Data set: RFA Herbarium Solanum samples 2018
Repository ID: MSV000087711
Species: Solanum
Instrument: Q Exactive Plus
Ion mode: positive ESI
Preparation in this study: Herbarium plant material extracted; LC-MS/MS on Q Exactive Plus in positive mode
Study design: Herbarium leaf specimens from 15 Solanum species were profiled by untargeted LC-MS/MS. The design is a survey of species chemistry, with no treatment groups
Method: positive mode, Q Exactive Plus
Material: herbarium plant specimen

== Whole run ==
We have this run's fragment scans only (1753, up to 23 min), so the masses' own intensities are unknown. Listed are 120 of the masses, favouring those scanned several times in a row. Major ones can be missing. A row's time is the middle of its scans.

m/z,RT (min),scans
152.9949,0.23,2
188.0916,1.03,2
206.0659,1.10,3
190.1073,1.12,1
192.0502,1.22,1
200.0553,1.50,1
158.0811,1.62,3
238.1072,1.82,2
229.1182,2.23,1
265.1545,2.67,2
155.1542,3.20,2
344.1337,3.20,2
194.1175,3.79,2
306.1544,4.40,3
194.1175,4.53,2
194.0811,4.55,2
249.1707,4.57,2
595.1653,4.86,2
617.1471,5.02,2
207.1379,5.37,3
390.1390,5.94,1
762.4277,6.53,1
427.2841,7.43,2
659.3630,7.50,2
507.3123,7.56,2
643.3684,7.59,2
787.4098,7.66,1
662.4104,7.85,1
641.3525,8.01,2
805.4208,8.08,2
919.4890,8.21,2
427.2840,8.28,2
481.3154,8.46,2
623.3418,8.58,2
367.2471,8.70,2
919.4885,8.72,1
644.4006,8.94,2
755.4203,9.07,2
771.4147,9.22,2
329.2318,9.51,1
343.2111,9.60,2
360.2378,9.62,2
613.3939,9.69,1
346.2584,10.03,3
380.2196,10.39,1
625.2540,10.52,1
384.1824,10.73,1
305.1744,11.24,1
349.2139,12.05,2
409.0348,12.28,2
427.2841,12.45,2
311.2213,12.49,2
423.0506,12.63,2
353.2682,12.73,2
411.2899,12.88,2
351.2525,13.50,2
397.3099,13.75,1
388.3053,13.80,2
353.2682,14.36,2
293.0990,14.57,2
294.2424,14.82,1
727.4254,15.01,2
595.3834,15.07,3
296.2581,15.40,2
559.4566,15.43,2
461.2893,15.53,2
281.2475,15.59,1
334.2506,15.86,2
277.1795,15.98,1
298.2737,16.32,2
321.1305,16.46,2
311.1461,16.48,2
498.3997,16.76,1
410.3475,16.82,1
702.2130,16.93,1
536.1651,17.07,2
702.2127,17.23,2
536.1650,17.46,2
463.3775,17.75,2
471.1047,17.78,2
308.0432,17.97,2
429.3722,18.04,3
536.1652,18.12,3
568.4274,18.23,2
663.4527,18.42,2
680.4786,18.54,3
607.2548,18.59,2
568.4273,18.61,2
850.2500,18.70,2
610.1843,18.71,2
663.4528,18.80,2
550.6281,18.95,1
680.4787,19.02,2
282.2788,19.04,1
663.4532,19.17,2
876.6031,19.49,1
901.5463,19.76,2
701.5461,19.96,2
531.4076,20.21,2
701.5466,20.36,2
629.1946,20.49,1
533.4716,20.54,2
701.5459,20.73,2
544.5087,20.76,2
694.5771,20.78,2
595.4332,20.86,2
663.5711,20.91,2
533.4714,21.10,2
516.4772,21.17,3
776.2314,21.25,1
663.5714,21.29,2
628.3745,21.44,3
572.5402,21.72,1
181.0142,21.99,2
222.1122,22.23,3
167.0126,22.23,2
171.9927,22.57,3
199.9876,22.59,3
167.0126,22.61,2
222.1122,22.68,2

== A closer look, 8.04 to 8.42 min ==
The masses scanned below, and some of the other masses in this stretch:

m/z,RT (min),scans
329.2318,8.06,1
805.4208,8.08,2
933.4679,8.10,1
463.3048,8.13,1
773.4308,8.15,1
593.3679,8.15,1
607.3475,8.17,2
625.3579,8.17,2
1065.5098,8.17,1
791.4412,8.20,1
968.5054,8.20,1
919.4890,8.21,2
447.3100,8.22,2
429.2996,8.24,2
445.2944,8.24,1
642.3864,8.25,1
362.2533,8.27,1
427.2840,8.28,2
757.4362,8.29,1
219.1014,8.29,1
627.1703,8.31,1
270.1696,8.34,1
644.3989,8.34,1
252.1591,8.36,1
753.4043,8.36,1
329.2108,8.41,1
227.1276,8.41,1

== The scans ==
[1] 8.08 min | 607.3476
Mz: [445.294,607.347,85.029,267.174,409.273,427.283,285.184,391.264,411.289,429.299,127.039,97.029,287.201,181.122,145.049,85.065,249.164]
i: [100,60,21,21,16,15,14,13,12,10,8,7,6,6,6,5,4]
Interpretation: The ion is C33H51O10+. Confidence 1.00.
Peaks: m/z 607.347 precursor; m/z 445.294 C27H41O5+; m/z 429.299 C27H41O4+; m/z 427.283 C27H39O4+; m/z 411.289 C27H39O3+; m/z 409.273 C27H37O3+; m/z 287.201 C19H27O2+; m/z 285.184 C19H25O2+; m/z 267.174 C19H23O+; m/z 249.164 C19H21+; m/z 181.122 C11H17O2+; m/z 145.049 C6H9O4+; m/z 127.039 C6H7O3+; m/z 97.029 C5H5O2+; m/z 85.065 C5H9O+; m/z 85.029 C4H5O2+

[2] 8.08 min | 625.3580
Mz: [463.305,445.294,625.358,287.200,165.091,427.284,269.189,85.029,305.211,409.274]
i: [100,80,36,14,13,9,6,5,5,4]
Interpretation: The ion is C33H53O11+. Confidence 1.00.
Peaks: m/z 625.358 precursor; m/z 463.305 C27H43O6+; m/z 445.294 C27H41O5+; m/z 427.284 C27H39O4+; m/z 305.211 C19H29O3+; m/z 287.200 C19H27O2+; m/z 269.189 C19H25O+; m/z 165.091 C10H13O2+; m/z 85.029 C4H5O2+

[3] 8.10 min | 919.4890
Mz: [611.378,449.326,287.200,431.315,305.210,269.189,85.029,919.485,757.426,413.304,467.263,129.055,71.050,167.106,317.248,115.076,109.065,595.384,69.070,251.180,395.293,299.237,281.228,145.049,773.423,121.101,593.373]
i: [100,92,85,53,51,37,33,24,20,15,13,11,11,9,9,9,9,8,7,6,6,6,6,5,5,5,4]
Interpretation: [M+H]+ of C45H74O19; a weak lead is CC1CCC2(OC1)OC1CC3C4CC(O)C5(O)CC(OC6OC(CO)C(O)C(OC7OC(CO)C(O)C(O)C7O)C6OC6OC(C)C(O)C(O)C6O)CCC5(C)C4CCC3(C)C1C2C or something close to it. Confidence 0.50.
Peaks: m/z 919.485 precursor; m/z 611.378 C33H55O10+; m/z 595.384 C33H55O9+; m/z 467.263 C25H39O8+; m/z 449.326 C27H45O5+; m/z 431.315 C27H43O4+; m/z 413.304 C27H41O3+; m/z 395.293 C27H39O2+; m/z 317.248 C21H33O2+; m/z 305.210 C19H29O3+; m/z 299.237 C21H31O+; m/z 287.200 C19H27O2+; m/z 269.189 C19H25O+; m/z 251.180 C19H23+; m/z 167.106 C10H15O2+; m/z 145.049 C6H9O4+; m/z 129.055 C6H9O3+; m/z 121.101 C9H13+; m/z 115.076 C6H11O2+; m/z 109.065 C7H9O+; m/z 85.029 C4H5O2+; m/z 71.050 C4H7O+; m/z 69.070 C5H9+

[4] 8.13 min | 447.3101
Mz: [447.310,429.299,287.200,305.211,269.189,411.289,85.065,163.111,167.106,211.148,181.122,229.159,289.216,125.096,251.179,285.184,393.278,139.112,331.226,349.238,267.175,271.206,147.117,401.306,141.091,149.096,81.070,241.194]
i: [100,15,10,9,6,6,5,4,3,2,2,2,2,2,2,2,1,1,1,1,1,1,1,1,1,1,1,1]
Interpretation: The ion is C27H43O5+. Confidence 1.00.
Peaks: m/z 447.310 precursor; m/z 429.299 C27H41O4+ (loss of H2O); m/z 411.289 C27H39O3+ (loss of 2 H2O); m/z 401.306 C26H41O3+ (loss of CH2O2); m/z 393.278 C27H37O2+ (loss of 3 H2O); m/z 349.238 C21H33O4+ (loss of C6H10O); m/z 331.226 C21H31O3+; m/z 305.211 C19H29O3+; m/z 289.216 C19H29O2+; m/z 287.200 C19H27O2+; m/z 285.184 C19H25O2+; m/z 271.206 C19H27O+; m/z 269.189 C19H25O+; m/z 241.194 C18H25+; m/z 229.159 C16H21O+; m/z 211.148 C16H19+; m/z 181.122 C11H17O2+; m/z 167.106 C10H15O2+; m/z 163.111 C11H15O+; m/z 149.096 C10H13O+; m/z 147.117 C11H15+; m/z 141.091 C8H13O2+; m/z 139.112 C9H15O+; m/z 125.096 C8H13O+; m/z 85.065 C5H9O+; m/z 81.070 C6H9+

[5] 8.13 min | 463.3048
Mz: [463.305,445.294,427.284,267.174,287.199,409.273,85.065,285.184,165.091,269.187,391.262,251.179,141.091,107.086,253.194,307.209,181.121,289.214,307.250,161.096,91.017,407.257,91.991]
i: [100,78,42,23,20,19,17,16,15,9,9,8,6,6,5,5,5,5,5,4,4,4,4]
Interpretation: The ion is C27H43O6+. Confidence 1.00.
Peaks: m/z 463.305 precursor; m/z 445.294 C27H41O5+ (loss of H2O); m/z 427.284 C27H39O4+ (loss of 2 H2O); m/z 409.273 C27H37O3+ (loss of 3 H2O); m/z 391.262 C27H35O2+; m/z 285.184 C19H25O2+; m/z 253.194 C19H25+; m/z 251.179 C19H23+; m/z 165.091 C10H13O2+; m/z 161.096 C11H13O+; m/z 141.091 C8H13O2+; m/z 107.086 C8H11+; m/z 85.065 C5H9O+

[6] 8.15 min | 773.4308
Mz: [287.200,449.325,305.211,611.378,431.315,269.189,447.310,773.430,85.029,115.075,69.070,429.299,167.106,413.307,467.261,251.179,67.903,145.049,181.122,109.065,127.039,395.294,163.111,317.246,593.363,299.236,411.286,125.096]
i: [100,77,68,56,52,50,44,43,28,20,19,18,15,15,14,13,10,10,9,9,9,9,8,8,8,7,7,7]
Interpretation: Ion C39H65O15+, likely [M+H]+ of C39H64O15; structure open. Confidence 0.94.
Peaks: m/z 773.430 precursor; m/z 611.378 C33H55O10+; m/z 449.325 C27H45O5+; m/z 447.310 C27H43O5+; m/z 431.315 C27H43O4+; m/z 429.299 C27H41O4+; m/z 395.294 C27H39O2+; m/z 305.211 C19H29O3+; m/z 299.236 C21H31O+; m/z 287.200 C19H27O2+; m/z 269.189 C19H25O+; m/z 251.179 C19H23+; m/z 181.122 C11H17O2+; m/z 167.106 C10H15O2+; m/z 163.111 C11H15O+; m/z 145.049 C6H9O4+; m/z 127.039 C6H7O3+; m/z 125.096 C8H13O+; m/z 115.075 C6H11O2+; m/z 109.065 C7H9O+; m/z 85.029 C4H5O2+; m/z 69.070 C5H9+
Ranked candidates for C39H64O15 [M+H]+: CC(CCC1(O)OC2CC3C4CC(=O)C5CC(OC6OC(CO)C(O)C(O)C6O)CCC5(C)C4CCC3(C)C2C1C)COC1OC(CO)C(O)C(O)C1O (18%); other (82%)

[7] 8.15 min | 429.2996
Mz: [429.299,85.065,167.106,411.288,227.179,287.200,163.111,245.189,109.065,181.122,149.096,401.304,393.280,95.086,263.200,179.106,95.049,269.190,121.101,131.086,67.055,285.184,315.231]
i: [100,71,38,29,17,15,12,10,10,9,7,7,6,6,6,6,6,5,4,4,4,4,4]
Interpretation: The ion is C27H41O4+. Confidence 1.00.
Peaks: m/z 429.299 precursor; m/z 411.288 C27H39O3+ (loss of H2O); m/z 401.304 C26H41O3+ (loss of CO); m/z 315.231 C21H31O2+; m/z 287.200 C19H27O2+; m/z 285.184 C19H25O2+; m/z 269.190 C19H25O+; m/z 263.200 C17H27O2+; m/z 245.189 C17H25O+; m/z 227.179 C17H23+; m/z 181.122 C11H17O2+; m/z 179.106 C11H15O2+; m/z 167.106 C10H15O2+; m/z 163.111 C11H15O+; m/z 149.096 C10H13O+; m/z 131.086 C10H11+; m/z 121.101 C9H13+; m/z 109.065 C7H9O+; m/z 95.086 C7H11+; m/z 95.049 C6H7O+; m/z 85.065 C5H9O+; m/z 67.055 C5H7+

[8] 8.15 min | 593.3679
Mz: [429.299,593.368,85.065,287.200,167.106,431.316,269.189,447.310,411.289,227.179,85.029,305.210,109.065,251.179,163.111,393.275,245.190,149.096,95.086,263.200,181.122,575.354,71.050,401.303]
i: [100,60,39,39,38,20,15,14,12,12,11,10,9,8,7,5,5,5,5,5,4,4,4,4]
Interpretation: The ion is C33H53O9+. Confidence 0.99. Likely class: Steroids and steroid derivatives.
Peaks: m/z 593.368 precursor; m/z 447.310 C27H43O5+; m/z 431.316 C27H43O4+; m/z 429.299 C27H41O4+; m/z 411.289 C27H39O3+; m/z 287.200 C19H27O2+; m/z 269.189 C19H25O+; m/z 263.200 C17H27O2+; m/z 251.179 C19H23+; m/z 245.190 C17H25O+; m/z 227.179 C17H23+; m/z 181.122 C11H17O2+; m/z 167.106 C10H15O2+; m/z 163.111 C11H15O+; m/z 149.096 C10H13O+; m/z 109.065 C7H9O+; m/z 95.086 C7H11+; m/z 85.065 C5H9O+; m/z 85.029 C4H5O2+; m/z 71.050 C4H7O+

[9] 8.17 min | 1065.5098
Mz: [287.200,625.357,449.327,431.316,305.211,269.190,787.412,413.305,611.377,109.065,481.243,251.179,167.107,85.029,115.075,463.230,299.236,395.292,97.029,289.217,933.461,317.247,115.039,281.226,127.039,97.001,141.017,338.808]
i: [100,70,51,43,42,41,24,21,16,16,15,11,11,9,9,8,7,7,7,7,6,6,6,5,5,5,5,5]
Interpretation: Ion C50H81O24+, likely [M+H]+ of C50H80O24; structure open. Confidence 0.85. Likely class: Steroids and steroid derivatives.
Peaks: m/z 787.412 C39H63O16+; m/z 625.357 C33H53O11+; m/z 611.377 C33H55O10+; m/z 481.243 C25H37O9+; m/z 431.316 C27H43O4+; m/z 413.305 C27H41O3+; m/z 317.247 C21H33O2+; m/z 305.211 C19H29O3+; m/z 299.236 C21H31O+; m/z 289.217 C19H29O2+; m/z 287.200 C19H27O2+; m/z 281.226 C21H29+; m/z 269.190 C19H25O+; m/z 251.179 C19H23+; m/z 167.107 C10H15O2+; m/z 141.017 C6H5O4+; m/z 127.039 C6H7O3+; m/z 115.075 C6H11O2+; m/z 115.039 C5H7O3+; m/z 109.065 C7H9O+; m/z 97.029 C5H5O2+; m/z 85.029 C4H5O2+

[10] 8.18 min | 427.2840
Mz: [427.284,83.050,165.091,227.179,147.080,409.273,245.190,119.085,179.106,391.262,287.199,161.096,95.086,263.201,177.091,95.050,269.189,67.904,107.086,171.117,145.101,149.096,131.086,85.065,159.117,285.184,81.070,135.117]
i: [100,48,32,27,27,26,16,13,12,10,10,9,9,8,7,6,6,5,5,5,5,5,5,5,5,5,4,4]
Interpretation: The ion is C27H39O4+. Confidence 0.98.
Peaks: m/z 427.284 precursor; m/z 409.273 C27H37O3+ (loss of H2O); m/z 391.262 C27H35O2+ (loss of 2 H2O); m/z 285.184 C19H25O2+; m/z 269.189 C19H25O+; m/z 263.201 C17H27O2+; m/z 245.190 C17H25O+; m/z 227.179 C17H23+; m/z 179.106 C11H15O2+; m/z 177.091 C11H13O2+; m/z 171.117 C13H15+; m/z 165.091 C10H13O2+; m/z 161.096 C11H13O+; m/z 159.117 C12H15+; m/z 149.096 C10H13O+; m/z 147.080 C10H11O+; m/z 145.101 C11H13+; m/z 135.117 C10H15+; m/z 131.086 C10H11+; m/z 119.085 C9H11+; m/z 107.086 C8H11+; m/z 95.086 C7H11+; m/z 95.050 C6H7O+; m/z 85.065 C5H9O+; m/z 83.050 C5H7O+; m/z 81.070 C6H9+

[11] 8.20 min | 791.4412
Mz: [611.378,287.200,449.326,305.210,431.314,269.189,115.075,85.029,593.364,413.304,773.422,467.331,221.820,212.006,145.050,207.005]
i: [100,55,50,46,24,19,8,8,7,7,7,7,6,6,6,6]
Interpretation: Tentative composition C39H67O16+. Confidence 0.75.
Peaks: m/z 611.378 C33H55O10+; m/z 449.326 C27H45O5+; m/z 413.304 C27H41O3+; m/z 305.210 C19H29O3+; m/z 287.200 C19H27O2+; m/z 269.189 C19H25O+; m/z 145.050 C6H9O4+; m/z 115.075 C6H11O2+; m/z 85.029 C4H5O2+

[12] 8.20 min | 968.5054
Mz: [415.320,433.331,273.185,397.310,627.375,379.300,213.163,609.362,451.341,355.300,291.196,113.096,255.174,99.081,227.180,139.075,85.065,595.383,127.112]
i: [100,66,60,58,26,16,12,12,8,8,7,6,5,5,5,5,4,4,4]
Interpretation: Ion C45H78NO21+, likely [M+NH4]+ of C45H74O21; structure open. Confidence 0.96. Likely class: Steroids and steroid derivatives.
Peaks: m/z 627.375 C33H55O11+; m/z 609.362 C33H53O10+; m/z 595.383 C33H55O9+; m/z 451.341 C27H47O5+; m/z 433.331 C27H45O4+; m/z 415.320 C27H43O3+; m/z 397.310 C27H41O2+; m/z 379.300 C27H39O+; m/z 355.300 C25H39O+; m/z 291.196 C18H27O3+; m/z 273.185 C18H25O2+; m/z 255.174 C18H23O+; m/z 227.180 C17H23+; m/z 213.163 C16H21+; m/z 139.075 C8H11O2+; m/z 127.112 C8H15O+; m/z 113.096 C7H13O+; m/z 99.081 C6H11O+; m/z 85.065 C5H9O+

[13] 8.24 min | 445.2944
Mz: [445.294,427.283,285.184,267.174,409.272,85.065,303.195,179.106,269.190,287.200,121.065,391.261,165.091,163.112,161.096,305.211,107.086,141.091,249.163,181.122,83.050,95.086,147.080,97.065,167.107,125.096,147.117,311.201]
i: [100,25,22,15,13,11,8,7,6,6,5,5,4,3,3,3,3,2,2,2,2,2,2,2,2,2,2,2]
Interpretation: The ion is C27H41O5+. Confidence 1.00.
Peaks: m/z 445.294 precursor; m/z 427.283 C27H39O4+ (loss of H2O); m/z 409.272 C27H37O3+ (loss of 2 H2O); m/z 311.201 C21H27O2+; m/z 305.211 C19H29O3+; m/z 303.195 C19H27O3+; m/z 287.200 C19H27O2+; m/z 285.184 C19H25O2+; m/z 269.190 C19H25O+; m/z 267.174 C19H23O+; m/z 181.122 C11H17O2+; m/z 179.106 C11H15O2+; m/z 167.107 C10H15O2+; m/z 165.091 C10H13O2+; m/z 163.112 C11H15O+; m/z 161.096 C11H13O+; m/z 147.117 C11H15+; m/z 147.080 C10H11O+; m/z 141.091 C8H13O2+; m/z 125.096 C8H13O+; m/z 121.065 C8H9O+; m/z 107.086 C8H11+; m/z 97.065 C6H9O+; m/z 95.086 C7H11+; m/z 85.065 C5H9O+; m/z 83.050 C5H7O+

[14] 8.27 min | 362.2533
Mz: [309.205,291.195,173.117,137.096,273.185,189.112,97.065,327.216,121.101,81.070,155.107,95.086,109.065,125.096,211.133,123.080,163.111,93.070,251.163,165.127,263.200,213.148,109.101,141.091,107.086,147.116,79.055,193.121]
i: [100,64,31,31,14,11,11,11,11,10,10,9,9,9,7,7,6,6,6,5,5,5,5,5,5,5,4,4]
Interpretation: Ion C18H36NO6+, likely [M+NH4]+ of C18H32O6; structure open. Confidence 0.98.
Peaks: m/z 327.216 C18H31O5+ (loss of H2O + NH3); m/z 309.205 C18H29O4+ (loss of 2 H2O + NH3); m/z 291.195 C18H27O3+; m/z 273.185 C18H25O2+; m/z 263.200 C17H27O2+; m/z 213.148 C12H21O3+; m/z 189.112 C9H17O4+; m/z 173.117 C9H17O3+; m/z 165.127 C11H17O+; m/z 163.111 C11H15O+; m/z 155.107 C9H15O2+; m/z 147.116 C11H15+; m/z 141.091 C8H13O2+; m/z 137.096 C9H13O+; m/z 125.096 C8H13O+; m/z 123.080 C8H11O+; m/z 121.101 C9H13+; m/z 109.101 C8H13+; m/z 109.065 C7H9O+; m/z 107.086 C8H11+; m/z 97.065 C6H9O+; m/z 95.086 C7H11+; m/z 93.070 C7H9+; m/z 81.070 C6H9+; m/z 79.055 C6H7+

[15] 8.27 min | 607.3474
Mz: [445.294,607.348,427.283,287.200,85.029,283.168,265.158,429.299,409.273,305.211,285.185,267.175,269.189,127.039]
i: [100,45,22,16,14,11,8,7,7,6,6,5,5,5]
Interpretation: The ion is C33H51O10+. Confidence 1.00.
Peaks: m/z 607.348 precursor; m/z 445.294 C27H41O5+; m/z 429.299 C27H41O4+; m/z 427.283 C27H39O4+; m/z 409.273 C27H37O3+; m/z 305.211 C19H29O3+; m/z 287.200 C19H27O2+; m/z 285.185 C19H25O2+; m/z 283.168 C19H23O2+; m/z 269.189 C19H25O+; m/z 267.175 C19H23O+; m/z 265.158 C19H21O+; m/z 127.039 C6H7O3+; m/z 85.029 C4H5O2+

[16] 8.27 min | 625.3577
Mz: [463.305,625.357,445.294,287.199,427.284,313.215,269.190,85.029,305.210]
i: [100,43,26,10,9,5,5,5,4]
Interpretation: The ion is C33H53O11+. Confidence 1.00.
Peaks: m/z 625.357 precursor; m/z 463.305 C27H43O6+; m/z 445.294 C27H41O5+; m/z 427.284 C27H39O4+; m/z 313.215 C21H29O2+; m/z 287.199 C19H27O2+; m/z 269.190 C19H25O+; m/z 85.029 C4H5O2+

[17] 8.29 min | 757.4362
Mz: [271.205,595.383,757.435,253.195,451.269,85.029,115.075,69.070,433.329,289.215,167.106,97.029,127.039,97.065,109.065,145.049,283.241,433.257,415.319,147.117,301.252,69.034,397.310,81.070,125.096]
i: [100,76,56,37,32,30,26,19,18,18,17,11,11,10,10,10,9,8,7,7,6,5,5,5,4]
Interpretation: Ion C39H65O14+, likely [M+H]+ of C39H64O14; structure open. Confidence 0.85.
Peaks: m/z 757.435 precursor; m/z 595.383 C33H55O9+; m/z 451.269 C25H39O7+; m/z 433.257 C25H37O6+; m/z 397.310 C27H41O2+; m/z 301.252 C21H33O+; m/z 289.215 C19H29O2+; m/z 283.241 C21H31+; m/z 271.205 C19H27O+; m/z 253.195 C19H25+; m/z 167.106 C10H15O2+; m/z 147.117 C11H15+; m/z 145.049 C6H9O4+; m/z 127.039 C6H7O3+; m/z 125.096 C8H13O+; m/z 115.075 C6H11O2+; m/z 109.065 C7H9O+; m/z 97.065 C6H9O+; m/z 97.029 C5H5O2+; m/z 85.029 C4H5O2+; m/z 81.070 C6H9+; m/z 69.070 C5H9+; m/z 69.034 C4H5O+

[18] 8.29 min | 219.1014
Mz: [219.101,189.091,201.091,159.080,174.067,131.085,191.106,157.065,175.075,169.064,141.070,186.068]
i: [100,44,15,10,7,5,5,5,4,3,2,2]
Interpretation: The ion is C13H15O3+. Confidence 1.00.
Peaks: m/z 219.101 precursor; m/z 201.091 C13H13O2+ (loss of H2O); m/z 191.106 C12H15O2+ (loss of CO); m/z 189.091 C12H13O2+ (loss of CH2O); m/z 175.075 C11H11O2+ (loss of C2H4O); m/z 174.067 C11H10O2+•; m/z 169.064 C12H9O+; m/z 159.080 C11H11O+ (loss of C2H4O2); m/z 157.065 C11H9O+ (loss of C2H6O2); m/z 141.070 C11H9+ (loss of C2H6O3); m/z 131.085 C10H11+ (loss of C3H4O3)

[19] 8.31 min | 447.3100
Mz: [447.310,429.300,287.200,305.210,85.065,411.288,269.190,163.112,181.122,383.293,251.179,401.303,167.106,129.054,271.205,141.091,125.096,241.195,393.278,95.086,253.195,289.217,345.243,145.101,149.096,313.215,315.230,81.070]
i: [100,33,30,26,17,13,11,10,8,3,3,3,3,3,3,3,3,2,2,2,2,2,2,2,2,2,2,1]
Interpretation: The ion is C27H43O5+. Confidence 1.00.
Peaks: m/z 447.310 precursor; m/z 429.300 C27H41O4+ (loss of H2O); m/z 411.288 C27H39O3+ (loss of 2 H2O); m/z 393.278 C27H37O2+ (loss of 3 H2O); m/z 383.293 C26H39O2+ (loss of CH2O2 + H2O); m/z 345.243 C22H33O3+; m/z 313.215 C21H29O2+; m/z 305.210 C19H29O3+; m/z 289.217 C19H29O2+; m/z 287.200 C19H27O2+; m/z 271.205 C19H27O+; m/z 269.190 C19H25O+; m/z 253.195 C19H25+; m/z 241.195 C18H25+; m/z 181.122 C11H17O2+; m/z 167.106 C10H15O2+; m/z 163.112 C11H15O+; m/z 149.096 C10H13O+; m/z 145.101 C11H13+; m/z 141.091 C8H13O2+; m/z 129.054 C6H9O3+; m/z 125.096 C8H13O+; m/z 95.086 C7H11+; m/z 85.065 C5H9O+; m/z 81.070 C6H9+

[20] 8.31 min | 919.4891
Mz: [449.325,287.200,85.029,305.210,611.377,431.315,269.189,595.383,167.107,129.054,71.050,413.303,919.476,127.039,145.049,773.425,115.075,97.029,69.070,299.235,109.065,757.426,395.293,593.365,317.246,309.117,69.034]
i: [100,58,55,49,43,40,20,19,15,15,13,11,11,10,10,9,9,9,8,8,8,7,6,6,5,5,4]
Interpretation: [M+H]+ of C45H74O19; a weak lead is CC1CCC2(OC1)OC1CC3C4CC(O)C5(O)CC(OC6OC(CO)C(O)C(OC7OC(CO)C(O)C(O)C7O)C6OC6OC(C)C(O)C(O)C6O)CCC5(C)C4CCC3(C)C1C2C or something close to it. Confidence 0.50.
Peaks: m/z 611.377 C33H55O10+; m/z 595.383 C33H55O9+; m/z 449.325 C27H45O5+; m/z 431.315 C27H43O4+; m/z 395.293 C27H39O2+; m/z 309.117 C12H21O9+; m/z 305.210 C19H29O3+; m/z 287.200 C19H27O2+; m/z 269.189 C19H25O+; m/z 167.107 C10H15O2+; m/z 145.049 C6H9O4+; m/z 129.054 C6H9O3+; m/z 127.039 C6H7O3+; m/z 115.075 C6H11O2+; m/z 109.065 C7H9O+; m/z 97.029 C5H5O2+; m/z 85.029 C4H5O2+; m/z 71.050 C4H7O+; m/z 69.070 C5H9+; m/z 69.034 C4H5O+

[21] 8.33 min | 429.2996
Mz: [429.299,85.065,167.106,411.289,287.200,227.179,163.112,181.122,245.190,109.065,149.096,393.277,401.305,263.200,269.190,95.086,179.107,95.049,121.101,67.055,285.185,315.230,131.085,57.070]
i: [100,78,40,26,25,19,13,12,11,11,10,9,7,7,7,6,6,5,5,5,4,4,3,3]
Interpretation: The ion is C27H41O4+. Confidence 1.00.
Peaks: m/z 429.299 precursor; m/z 411.289 C27H39O3+ (loss of H2O); m/z 401.305 C26H41O3+ (loss of CO); m/z 393.277 C27H37O2+ (loss of 2 H2O); m/z 287.200 C19H27O2+; m/z 285.185 C19H25O2+; m/z 269.190 C19H25O+; m/z 263.200 C17H27O2+; m/z 245.190 C17H25O+; m/z 227.179 C17H23+; m/z 181.122 C11H17O2+; m/z 179.107 C11H15O2+; m/z 167.106 C10H15O2+; m/z 163.112 C11H15O+; m/z 149.096 C10H13O+; m/z 131.085 C10H11+; m/z 121.101 C9H13+; m/z 109.065 C7H9O+; m/z 95.086 C7H11+; m/z 95.049 C6H7O+; m/z 85.065 C5H9O+; m/z 67.055 C5H7+; m/z 57.070 C4H9+

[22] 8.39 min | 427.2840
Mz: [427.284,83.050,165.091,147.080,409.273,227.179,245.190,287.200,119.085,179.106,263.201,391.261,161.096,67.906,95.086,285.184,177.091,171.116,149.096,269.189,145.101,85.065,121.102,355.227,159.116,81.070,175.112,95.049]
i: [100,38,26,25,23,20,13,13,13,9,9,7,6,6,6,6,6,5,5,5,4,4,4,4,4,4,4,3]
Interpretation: The ion is C27H39O4+. Confidence 0.98.
Peaks: m/z 427.284 precursor; m/z 409.273 C27H37O3+ (loss of H2O); m/z 355.227 C23H31O3+ (loss of C4H8O); m/z 287.200 C19H27O2+; m/z 285.184 C19H25O2+; m/z 269.189 C19H25O+; m/z 263.201 C17H27O2+; m/z 245.190 C17H25O+; m/z 227.179 C17H23+; m/z 179.106 C11H15O2+; m/z 177.091 C11H13O2+; m/z 175.112 C12H15O+; m/z 171.116 C13H15+; m/z 165.091 C10H13O2+; m/z 161.096 C11H13O+; m/z 159.116 C12H15+; m/z 149.096 C10H13O+; m/z 147.080 C10H11O+; m/z 145.101 C11H13+; m/z 121.102 C9H13+; m/z 119.085 C9H11+; m/z 95.086 C7H11+; m/z 95.049 C6H7O+; m/z 85.065 C5H9O+; m/z 83.050 C5H7O+; m/z 81.070 C6H9+

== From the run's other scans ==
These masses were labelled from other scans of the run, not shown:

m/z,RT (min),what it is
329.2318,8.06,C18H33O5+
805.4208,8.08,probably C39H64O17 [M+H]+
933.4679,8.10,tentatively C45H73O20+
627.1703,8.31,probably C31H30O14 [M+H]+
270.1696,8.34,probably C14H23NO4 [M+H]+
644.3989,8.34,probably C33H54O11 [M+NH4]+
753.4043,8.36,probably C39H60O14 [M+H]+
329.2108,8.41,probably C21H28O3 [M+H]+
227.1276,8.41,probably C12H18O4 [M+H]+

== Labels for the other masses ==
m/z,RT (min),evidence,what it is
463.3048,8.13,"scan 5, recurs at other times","C27H43O6+ (perhaps background, or a peak's tail)"
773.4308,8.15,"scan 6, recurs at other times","probably C39H64O15 [M+H]+ (perhaps background, or a peak's tail)"
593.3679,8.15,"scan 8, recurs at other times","C33H53O9+ (perhaps background, or a peak's tail)"
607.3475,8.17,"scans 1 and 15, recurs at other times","C33H51O10+ (perhaps background, or a peak's tail)"
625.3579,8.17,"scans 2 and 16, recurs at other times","C33H53O11+ (perhaps background, or a peak's tail)"
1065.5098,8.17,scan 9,probably C50H80O24 [M+H]+
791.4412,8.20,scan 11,tentatively C39H67O16+
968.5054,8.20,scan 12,probably C45H74O21 [M+NH4]+
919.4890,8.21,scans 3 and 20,"tentatively CC1CCC2(OC1)OC1CC3C4CC(O)C5(O)CC(OC6OC(CO)C(O)C(OC7OC(CO)C(O)C(O)C7O)C6OC6OC(C)C(O)C(O)C6O)CCC5(C)C4CCC3(C)C1C2C or an isomer, C45H74O19 [M+H]+"
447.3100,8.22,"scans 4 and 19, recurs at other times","C27H43O5+ (perhaps background, or a peak's tail)"
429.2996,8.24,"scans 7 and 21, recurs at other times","C27H41O4+ (perhaps background, or a peak's tail)"
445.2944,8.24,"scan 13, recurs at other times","C27H41O5+ (perhaps background, or a peak's tail)"
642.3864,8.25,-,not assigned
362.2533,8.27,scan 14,probably C18H32O6 [M+NH4]+
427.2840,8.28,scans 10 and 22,C27H39O4+
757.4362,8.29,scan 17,probably C39H64O14 [M+H]+
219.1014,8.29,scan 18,C13H15O3+
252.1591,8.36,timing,probably [M+H-H2O]+ of the molecule that gives 270.1696 (C14H23NO4)

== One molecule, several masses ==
- At 8.34 min, 2 masses probably come from one molecule, C14H23NO4: 270.1696 [M+H]+ and 252.1591 [M+H-H2O]+.